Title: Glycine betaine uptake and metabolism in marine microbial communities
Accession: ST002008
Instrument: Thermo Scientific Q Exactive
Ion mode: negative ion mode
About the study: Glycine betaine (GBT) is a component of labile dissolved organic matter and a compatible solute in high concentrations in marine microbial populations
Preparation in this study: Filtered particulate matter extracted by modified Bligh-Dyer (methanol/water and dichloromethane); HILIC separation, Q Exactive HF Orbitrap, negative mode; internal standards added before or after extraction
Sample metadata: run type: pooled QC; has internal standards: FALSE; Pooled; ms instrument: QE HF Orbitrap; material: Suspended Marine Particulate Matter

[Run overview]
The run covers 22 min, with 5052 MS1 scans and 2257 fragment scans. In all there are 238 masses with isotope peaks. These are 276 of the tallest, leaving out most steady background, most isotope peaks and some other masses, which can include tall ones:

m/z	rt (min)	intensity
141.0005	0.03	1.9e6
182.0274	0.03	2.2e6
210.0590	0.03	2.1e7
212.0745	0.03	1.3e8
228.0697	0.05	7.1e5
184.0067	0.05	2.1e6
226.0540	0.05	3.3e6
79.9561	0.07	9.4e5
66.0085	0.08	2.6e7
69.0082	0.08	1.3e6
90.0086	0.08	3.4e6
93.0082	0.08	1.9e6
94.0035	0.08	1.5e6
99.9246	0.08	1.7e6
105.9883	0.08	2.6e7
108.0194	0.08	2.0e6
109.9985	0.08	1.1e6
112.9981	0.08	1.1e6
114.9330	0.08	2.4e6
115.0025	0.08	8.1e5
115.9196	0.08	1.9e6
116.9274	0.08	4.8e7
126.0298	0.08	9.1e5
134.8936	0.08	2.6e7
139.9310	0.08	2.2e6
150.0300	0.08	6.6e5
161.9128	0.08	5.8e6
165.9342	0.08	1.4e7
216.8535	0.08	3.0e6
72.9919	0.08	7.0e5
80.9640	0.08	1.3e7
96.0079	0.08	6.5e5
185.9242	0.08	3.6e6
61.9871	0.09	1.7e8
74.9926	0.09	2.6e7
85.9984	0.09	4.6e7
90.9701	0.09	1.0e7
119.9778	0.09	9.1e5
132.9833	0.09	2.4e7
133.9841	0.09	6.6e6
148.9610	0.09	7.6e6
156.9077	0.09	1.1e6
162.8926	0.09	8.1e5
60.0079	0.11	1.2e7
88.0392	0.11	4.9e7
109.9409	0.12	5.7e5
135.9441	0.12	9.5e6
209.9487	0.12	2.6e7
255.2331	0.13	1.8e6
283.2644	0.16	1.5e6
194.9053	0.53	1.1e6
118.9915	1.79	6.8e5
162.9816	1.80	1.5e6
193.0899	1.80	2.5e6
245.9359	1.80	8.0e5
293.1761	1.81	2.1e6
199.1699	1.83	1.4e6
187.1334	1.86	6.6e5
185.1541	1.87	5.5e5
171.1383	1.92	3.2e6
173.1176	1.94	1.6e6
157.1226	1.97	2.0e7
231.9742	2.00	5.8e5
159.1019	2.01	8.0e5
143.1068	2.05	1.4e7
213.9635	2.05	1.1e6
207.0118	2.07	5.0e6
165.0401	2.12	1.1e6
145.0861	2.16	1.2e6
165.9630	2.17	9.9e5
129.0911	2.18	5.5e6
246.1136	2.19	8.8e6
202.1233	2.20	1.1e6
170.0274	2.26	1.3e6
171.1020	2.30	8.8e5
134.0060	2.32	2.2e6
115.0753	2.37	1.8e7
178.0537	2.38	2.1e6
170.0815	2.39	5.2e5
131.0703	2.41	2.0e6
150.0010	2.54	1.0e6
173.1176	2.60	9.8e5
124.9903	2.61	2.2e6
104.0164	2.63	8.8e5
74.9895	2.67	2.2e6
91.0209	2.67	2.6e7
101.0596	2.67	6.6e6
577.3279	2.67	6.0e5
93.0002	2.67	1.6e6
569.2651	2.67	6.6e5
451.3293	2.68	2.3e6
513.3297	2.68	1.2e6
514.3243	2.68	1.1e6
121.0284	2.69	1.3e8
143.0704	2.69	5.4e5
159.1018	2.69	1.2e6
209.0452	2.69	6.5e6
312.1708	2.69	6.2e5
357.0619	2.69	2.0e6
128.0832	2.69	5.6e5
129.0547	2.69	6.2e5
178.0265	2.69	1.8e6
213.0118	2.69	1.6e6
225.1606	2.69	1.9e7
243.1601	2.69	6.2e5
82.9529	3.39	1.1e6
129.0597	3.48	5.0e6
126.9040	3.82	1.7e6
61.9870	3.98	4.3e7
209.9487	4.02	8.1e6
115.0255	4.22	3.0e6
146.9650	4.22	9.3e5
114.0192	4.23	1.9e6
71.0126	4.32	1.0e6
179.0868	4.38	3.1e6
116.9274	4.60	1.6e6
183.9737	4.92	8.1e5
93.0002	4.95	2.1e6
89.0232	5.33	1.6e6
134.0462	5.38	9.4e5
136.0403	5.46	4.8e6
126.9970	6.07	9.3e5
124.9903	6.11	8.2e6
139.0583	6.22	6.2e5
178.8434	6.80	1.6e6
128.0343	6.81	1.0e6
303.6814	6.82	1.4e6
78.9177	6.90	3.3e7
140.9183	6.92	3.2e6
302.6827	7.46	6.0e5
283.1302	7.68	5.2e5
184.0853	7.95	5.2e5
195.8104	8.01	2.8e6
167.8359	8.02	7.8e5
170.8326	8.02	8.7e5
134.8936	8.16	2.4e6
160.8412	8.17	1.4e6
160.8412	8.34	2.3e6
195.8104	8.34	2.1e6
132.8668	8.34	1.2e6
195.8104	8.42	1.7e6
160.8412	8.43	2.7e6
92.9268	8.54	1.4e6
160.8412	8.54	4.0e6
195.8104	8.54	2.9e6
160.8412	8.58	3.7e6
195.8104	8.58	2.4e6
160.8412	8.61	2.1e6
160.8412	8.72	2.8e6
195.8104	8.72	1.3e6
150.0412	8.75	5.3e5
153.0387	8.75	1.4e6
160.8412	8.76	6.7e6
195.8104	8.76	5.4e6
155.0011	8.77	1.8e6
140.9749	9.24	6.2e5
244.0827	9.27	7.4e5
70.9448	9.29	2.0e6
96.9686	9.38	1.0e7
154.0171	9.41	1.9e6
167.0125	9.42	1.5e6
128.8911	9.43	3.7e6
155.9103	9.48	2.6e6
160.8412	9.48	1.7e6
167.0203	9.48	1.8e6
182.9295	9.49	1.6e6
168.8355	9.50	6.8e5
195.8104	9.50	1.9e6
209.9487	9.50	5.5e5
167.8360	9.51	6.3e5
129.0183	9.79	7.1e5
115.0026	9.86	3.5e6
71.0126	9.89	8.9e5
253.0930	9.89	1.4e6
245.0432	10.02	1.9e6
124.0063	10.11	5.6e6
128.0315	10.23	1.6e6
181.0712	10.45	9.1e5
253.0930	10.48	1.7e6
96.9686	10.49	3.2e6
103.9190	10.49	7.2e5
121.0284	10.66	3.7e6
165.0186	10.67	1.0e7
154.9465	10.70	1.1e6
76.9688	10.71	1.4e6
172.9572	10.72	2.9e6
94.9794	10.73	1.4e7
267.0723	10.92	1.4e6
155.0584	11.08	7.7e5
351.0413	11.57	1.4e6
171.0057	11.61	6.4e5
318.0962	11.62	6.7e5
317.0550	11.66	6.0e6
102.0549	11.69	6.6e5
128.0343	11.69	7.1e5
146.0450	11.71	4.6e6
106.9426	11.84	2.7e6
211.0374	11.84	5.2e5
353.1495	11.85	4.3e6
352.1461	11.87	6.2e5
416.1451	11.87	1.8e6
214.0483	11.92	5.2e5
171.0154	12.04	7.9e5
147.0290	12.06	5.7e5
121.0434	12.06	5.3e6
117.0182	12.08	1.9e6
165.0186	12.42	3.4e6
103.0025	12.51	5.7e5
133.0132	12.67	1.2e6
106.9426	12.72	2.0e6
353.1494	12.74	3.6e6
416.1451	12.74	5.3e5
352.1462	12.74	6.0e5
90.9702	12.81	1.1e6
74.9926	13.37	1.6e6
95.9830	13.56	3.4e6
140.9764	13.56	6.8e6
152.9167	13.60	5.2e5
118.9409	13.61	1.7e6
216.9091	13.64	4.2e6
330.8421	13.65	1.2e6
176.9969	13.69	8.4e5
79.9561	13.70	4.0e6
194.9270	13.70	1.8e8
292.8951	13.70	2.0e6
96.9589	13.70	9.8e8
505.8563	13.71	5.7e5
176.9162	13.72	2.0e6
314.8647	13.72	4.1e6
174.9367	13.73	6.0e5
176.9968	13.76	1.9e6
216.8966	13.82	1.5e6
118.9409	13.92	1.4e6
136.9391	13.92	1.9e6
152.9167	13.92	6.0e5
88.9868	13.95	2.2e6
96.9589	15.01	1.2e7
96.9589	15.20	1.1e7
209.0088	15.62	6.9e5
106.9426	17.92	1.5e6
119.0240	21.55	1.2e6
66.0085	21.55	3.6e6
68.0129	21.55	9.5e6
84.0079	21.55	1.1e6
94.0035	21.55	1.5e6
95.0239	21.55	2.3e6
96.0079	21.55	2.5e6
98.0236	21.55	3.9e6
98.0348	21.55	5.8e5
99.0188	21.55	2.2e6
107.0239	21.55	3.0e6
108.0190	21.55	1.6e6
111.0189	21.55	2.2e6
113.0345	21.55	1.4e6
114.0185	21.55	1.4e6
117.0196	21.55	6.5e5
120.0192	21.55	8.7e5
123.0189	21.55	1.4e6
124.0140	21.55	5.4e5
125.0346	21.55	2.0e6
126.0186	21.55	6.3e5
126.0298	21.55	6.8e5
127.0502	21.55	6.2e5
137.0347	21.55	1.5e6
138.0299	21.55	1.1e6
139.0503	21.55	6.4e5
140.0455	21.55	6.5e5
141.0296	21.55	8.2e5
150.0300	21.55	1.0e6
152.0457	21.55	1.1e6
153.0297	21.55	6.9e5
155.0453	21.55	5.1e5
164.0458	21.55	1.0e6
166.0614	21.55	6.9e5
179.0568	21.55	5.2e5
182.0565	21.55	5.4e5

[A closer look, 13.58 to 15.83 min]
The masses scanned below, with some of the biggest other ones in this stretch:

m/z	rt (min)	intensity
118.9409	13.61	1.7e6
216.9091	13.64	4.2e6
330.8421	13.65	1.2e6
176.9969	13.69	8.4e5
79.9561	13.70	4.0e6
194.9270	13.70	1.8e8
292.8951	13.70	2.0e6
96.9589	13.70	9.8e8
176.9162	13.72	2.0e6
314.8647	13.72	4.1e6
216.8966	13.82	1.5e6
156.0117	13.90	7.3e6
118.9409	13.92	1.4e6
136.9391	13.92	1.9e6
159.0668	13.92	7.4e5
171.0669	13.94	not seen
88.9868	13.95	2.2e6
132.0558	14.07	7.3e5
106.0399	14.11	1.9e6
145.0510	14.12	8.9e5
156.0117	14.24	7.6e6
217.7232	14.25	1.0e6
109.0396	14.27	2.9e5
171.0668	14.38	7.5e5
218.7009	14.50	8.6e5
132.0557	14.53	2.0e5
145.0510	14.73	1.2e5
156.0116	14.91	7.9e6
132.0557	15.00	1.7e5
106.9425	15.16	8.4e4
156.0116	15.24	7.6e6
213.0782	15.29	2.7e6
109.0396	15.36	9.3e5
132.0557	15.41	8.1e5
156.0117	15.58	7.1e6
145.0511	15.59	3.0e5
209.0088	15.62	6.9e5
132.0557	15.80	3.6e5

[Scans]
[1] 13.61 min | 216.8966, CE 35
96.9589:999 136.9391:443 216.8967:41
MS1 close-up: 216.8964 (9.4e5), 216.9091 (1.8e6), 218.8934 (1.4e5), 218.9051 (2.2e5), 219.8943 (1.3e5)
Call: Likely inorganic or metal-containing ion. The spectrum may be mixed.

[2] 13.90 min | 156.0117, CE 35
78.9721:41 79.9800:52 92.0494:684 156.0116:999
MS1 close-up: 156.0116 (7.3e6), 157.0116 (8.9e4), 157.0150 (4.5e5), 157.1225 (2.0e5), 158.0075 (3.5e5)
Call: Putatively Benzenesulfonamide (C6H7NO2S, [M-H]-): S(=N)(=O)(O)c1ccccc1.
Peak assignments: 156.0116 C6H6NO2S- (precursor); 92.0494 C6H6N- (O2S lost)

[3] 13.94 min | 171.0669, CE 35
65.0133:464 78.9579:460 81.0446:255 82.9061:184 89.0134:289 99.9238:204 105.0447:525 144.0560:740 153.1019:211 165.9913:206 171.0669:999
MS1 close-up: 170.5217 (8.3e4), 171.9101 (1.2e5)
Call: Tentative composition C9H7N4-. This spectrum alone may not be enough to confirm it.

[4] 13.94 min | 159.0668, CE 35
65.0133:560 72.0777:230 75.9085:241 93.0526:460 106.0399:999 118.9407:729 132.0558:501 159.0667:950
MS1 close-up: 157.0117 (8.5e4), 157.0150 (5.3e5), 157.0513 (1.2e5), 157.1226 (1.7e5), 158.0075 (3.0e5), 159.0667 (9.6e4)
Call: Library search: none. No formula scored well. Losses from the precursor: HCN to 132.0558.

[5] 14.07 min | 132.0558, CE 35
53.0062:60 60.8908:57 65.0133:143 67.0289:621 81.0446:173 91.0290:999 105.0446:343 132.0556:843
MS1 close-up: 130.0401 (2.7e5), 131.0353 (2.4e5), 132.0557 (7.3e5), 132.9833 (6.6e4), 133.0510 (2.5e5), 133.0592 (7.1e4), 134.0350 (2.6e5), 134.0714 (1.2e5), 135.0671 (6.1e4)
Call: C7H6N3- fits the precursor's mass; [M-H]- of C7H7N3. Structure not assigned.
Peak assignments: 132.0556 C7H6N3- (precursor); 105.0446 C6H5N2- (HCN lost); 91.0290 C5H3N2- (C2H3N lost); 67.0289 C3H3N2- (C4H3N lost); 65.0133 C3HN2- (C4H5N lost)

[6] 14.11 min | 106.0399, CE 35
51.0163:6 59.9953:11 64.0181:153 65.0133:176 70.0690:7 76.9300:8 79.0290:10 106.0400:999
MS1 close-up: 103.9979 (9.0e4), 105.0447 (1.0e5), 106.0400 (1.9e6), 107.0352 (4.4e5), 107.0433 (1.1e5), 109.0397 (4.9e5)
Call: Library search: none. No formula scored well.

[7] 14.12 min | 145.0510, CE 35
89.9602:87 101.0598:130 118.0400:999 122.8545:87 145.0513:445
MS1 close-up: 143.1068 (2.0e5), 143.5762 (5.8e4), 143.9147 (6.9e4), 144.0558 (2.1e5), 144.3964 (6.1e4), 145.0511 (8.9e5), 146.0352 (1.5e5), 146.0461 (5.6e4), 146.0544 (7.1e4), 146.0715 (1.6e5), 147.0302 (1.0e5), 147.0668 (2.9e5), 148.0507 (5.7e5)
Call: C7H5N4-; most likely C7H6N4 as [M-H]-. No structure assigned.
Peak assignments: 145.0513 C7H5N4- (precursor); 118.0400 C6H4N3- (HCN lost)

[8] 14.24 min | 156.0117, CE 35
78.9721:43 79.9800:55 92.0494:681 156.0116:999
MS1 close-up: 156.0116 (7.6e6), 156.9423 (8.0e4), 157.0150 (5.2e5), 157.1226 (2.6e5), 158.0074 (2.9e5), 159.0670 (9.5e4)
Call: Benzenesulfonamide, C6H7NO2S, [M-H]-, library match (level 2). SMILES O=S(=N)(O)c1ccccc1.
Peak assignments: 156.0116 C6H6NO2S- (precursor); 92.0494 C6H6N- (O2S lost)

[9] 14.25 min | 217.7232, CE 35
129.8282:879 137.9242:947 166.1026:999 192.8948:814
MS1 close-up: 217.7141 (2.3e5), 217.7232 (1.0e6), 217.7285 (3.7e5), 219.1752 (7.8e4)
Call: Likely inorganic or metal-containing ion.

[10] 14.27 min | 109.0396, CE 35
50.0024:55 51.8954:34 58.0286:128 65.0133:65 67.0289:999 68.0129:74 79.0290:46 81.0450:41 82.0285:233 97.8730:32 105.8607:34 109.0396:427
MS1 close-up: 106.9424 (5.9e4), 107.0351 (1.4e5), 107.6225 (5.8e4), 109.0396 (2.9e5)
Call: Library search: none. No formula scored well. Losses from the precursor: HCN to 82.0285, C2H2O to 67.0289.

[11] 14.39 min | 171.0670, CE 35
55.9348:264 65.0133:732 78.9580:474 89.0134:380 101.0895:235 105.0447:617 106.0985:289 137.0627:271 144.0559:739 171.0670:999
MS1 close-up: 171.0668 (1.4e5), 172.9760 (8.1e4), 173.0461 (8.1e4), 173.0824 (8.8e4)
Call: Tentative composition C9H7N4-. This spectrum alone may not be enough to confirm it.
Ranked candidates for C9H8N4 [M-H]-: 2-(2-phenylhydrazinyl)propanedinitrile, N#CC(C#N)NNc1ccccc1 14%; CC(CC(C#N)C#N)C(C#N)C#N (in silico) 5%; 2-ethylpropane-1,1,3,3-tetracarbonitrile, CCC(C(C#N)C#N)C(C#N)C#N 4%; something else 77%
Peak assignments: 171.0670 C9H7N4- (precursor); 144.0559 C8H6N3- (HCN lost); 105.0447 C6H5N2- (C3H2N2 lost); 65.0133 C3HN2-

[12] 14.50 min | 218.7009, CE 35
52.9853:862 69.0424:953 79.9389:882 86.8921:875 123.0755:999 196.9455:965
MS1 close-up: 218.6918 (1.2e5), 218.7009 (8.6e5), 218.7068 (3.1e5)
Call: Likely inorganic or metal-containing ion.

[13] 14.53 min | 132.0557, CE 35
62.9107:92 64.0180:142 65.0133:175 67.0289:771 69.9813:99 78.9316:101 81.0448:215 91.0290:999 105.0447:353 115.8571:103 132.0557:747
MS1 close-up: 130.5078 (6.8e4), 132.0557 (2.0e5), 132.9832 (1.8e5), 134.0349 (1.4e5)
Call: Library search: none. Formula candidates: C7H6N3- 0.86. The first would be C7H7N3 as [M-H]-. Assuming C7H6N3-: peaks explained: 105.0447 C6H5N2-, 91.0290 C5H3N2-, 67.0289 C3H3N2-, 65.0133 C3HN2-, 64.0180 C4H2N-. Losses from the precursor: HCN to 105.0447.

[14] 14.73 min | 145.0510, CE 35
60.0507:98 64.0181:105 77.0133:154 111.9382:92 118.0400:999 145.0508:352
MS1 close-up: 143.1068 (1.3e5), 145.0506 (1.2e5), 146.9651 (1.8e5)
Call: C7H5N4-; most likely C7H6N4 as [M-H]-. No structure assigned.
Peak assignments: 145.0508 C7H5N4- (precursor); 118.0400 C6H4N3- (HCN lost); 77.0133 C4HN2- (C3H4N2 lost); 64.0181 C4H2N- (C3H3N3 lost)

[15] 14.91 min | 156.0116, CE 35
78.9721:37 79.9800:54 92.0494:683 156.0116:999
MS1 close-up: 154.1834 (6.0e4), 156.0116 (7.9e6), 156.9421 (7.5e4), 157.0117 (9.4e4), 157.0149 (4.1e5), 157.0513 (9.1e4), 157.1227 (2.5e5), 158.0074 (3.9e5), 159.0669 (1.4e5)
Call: Level 4: C6H7NO2S | [M-H]-.
Peak assignments: 156.0116 C6H6NO2S- (precursor); 92.0494 C6H6N- (O2S lost)

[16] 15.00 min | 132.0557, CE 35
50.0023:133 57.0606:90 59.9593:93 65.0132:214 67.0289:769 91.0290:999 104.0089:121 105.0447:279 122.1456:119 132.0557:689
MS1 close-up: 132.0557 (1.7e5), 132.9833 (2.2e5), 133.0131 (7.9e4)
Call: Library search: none. Formula candidates: C7H6N3- 0.51. The first would be C7H7N3 as [M-H]-. Assuming C7H6N3-: fragment formulas: 105.0447 C6H5N2-, 91.0290 C5H3N2-, 67.0289 C3H3N2-, 65.0132 C3HN2-, 50.0023 C3N-. Losses from the precursor: HCN to 105.0447.

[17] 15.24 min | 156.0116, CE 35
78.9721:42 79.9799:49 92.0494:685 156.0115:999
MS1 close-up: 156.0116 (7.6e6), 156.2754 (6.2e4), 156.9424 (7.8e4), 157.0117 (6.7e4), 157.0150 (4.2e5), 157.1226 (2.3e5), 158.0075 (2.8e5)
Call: Formula only (level 4): C6H7NO2S, [M-H]-.
Peak assignments: 156.0115 C6H6NO2S- (precursor); 92.0494 C6H6N- (O2S lost)

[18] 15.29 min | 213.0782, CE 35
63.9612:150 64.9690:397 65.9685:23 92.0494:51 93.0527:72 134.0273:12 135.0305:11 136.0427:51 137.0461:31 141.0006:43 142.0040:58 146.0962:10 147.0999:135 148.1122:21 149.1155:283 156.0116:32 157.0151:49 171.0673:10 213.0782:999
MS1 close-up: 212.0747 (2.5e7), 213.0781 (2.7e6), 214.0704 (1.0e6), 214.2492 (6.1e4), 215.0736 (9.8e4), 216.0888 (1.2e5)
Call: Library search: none. No formula scored well. Losses from the precursor: C4H8 to 157.0151.

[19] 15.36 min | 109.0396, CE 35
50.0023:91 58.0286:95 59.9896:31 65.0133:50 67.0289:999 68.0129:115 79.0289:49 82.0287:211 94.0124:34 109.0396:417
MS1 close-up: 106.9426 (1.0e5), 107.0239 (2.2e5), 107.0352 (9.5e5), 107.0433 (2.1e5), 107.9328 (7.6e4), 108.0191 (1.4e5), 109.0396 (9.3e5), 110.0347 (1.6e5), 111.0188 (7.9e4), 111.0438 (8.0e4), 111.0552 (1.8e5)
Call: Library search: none. No formula scored well. Losses from the precursor: HCN to 82.0287, C2H2O to 67.0289.

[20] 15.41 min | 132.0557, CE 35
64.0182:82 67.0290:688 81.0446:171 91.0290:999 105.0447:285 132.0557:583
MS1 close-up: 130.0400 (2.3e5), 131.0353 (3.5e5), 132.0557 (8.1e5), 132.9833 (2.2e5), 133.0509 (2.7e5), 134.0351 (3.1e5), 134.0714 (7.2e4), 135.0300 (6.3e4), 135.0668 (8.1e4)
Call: C7H6N3-; most likely C7H7N3 as [M-H]-. No structure assigned.
Ranked candidates for C7H7N3 [M-H]-: imidazo[1,2-a]pyridin-5-amine, Nc1cccc2nccn12 9%; 1-(1H-pyrrol-2-yl)imidazole, c1c[nH]c(-n2ccnc2)c1 8%; 1-(1H-pyrrol-3-yl)imidazole, c1cn(-c2cc[nH]c2)cn1 3%; something else 80%
Peak assignments: 132.0557 C7H6N3- (precursor); 105.0447 C6H5N2- (HCN lost); 91.0290 C5H3N2- (C2H3N lost); 67.0290 C3H3N2- (C4H3N lost); 64.0182 C4H2N- (C3H4N2 lost)

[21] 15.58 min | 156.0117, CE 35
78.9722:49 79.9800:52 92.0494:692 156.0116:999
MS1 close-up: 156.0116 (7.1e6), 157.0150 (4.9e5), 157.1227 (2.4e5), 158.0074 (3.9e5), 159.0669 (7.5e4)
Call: Level 4: C6H7NO2S | [M-H]-.
Peak assignments: 156.0116 C6H6NO2S- (precursor); 92.0494 C6H6N- (O2S lost)

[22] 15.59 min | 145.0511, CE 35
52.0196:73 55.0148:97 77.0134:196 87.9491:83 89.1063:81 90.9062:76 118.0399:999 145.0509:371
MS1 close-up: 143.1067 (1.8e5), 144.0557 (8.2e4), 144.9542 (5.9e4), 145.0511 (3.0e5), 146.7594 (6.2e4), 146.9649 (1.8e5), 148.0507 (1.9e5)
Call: C7H5N4-; most likely C7H6N4 as [M-H]-. No structure assigned.
Peak assignments: 145.0509 C7H5N4- (precursor); 118.0399 C6H4N3- (HCN lost); 77.0134 C4HN2- (C3H4N2 lost); 52.0196 C3H2N- (C4H3N3 lost)

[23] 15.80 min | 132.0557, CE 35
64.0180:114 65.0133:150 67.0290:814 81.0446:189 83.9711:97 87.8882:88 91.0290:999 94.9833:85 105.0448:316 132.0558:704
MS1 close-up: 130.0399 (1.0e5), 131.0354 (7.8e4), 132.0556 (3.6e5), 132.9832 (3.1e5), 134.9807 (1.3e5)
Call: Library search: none. Formula candidates: C7H6N3- 0.86. The first would be C7H7N3 as [M-H]-. Assuming C7H6N3-: assigned ions: 105.0448 C6H5N2-, 91.0290 C5H3N2-, 67.0290 C3H3N2-, 65.0133 C3HN2-, 64.0180 C4H2N-. Losses from the precursor: HCN to 105.0448.

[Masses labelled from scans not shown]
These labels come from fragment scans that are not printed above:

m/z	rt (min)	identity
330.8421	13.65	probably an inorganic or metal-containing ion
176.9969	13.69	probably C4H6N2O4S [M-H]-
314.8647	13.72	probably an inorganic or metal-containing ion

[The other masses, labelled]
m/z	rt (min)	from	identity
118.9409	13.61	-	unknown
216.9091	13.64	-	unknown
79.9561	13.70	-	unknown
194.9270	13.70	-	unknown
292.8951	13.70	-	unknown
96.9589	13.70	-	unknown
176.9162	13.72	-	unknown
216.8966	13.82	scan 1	probably an inorganic or metal-containing ion
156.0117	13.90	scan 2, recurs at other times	putatively Benzenesulfonamide, C6H7NO2S [M-H]- (perhaps background, or a peak's tail)
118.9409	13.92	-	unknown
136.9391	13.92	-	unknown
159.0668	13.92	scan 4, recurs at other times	unknown (perhaps background, or a peak's tail)
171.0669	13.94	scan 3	tentatively C9H7N4- (not in the survey scan, so doubtful)
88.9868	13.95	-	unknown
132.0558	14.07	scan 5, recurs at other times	probably C7H7N3 [M-H]- (perhaps background, or a peak's tail)
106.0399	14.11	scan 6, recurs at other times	unknown (perhaps background, or a peak's tail)
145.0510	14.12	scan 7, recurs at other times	probably C7H6N4 [M-H]- (perhaps background, or a peak's tail)
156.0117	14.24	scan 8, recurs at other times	putatively Benzenesulfonamide, C6H7NO2S [M-H]- (perhaps background, or a peak's tail)
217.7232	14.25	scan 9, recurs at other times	probably an inorganic or metal-containing ion (perhaps background, or a peak's tail)
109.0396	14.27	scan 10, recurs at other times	unknown (perhaps background, or a peak's tail)
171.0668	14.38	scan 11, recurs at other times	tentatively C9H7N4- (perhaps background, or a peak's tail)
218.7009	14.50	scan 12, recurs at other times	probably an inorganic or metal-containing ion (perhaps background, or a peak's tail)
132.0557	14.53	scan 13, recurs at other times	unknown (perhaps background, or a peak's tail)
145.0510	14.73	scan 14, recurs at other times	probably C7H6N4 [M-H]- (perhaps background, or a peak's tail)
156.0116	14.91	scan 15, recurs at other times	probably C6H7NO2S [M-H]- (perhaps background, or a peak's tail)
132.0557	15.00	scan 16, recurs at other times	unknown (perhaps background, or a peak's tail)
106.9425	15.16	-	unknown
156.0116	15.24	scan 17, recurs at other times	probably C6H7NO2S [M-H]- (perhaps background, or a peak's tail)
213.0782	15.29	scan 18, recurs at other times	unknown (perhaps background, or a peak's tail)
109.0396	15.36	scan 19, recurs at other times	unknown (perhaps background, or a peak's tail)
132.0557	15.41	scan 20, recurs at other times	probably C7H7N3 [M-H]- (perhaps background, or a peak's tail)
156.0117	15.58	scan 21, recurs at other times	probably C6H7NO2S [M-H]- (perhaps background, or a peak's tail)
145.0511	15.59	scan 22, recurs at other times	probably C7H6N4 [M-H]- (perhaps background, or a peak's tail)
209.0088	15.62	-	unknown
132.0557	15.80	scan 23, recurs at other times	unknown (perhaps background, or a peak's tail)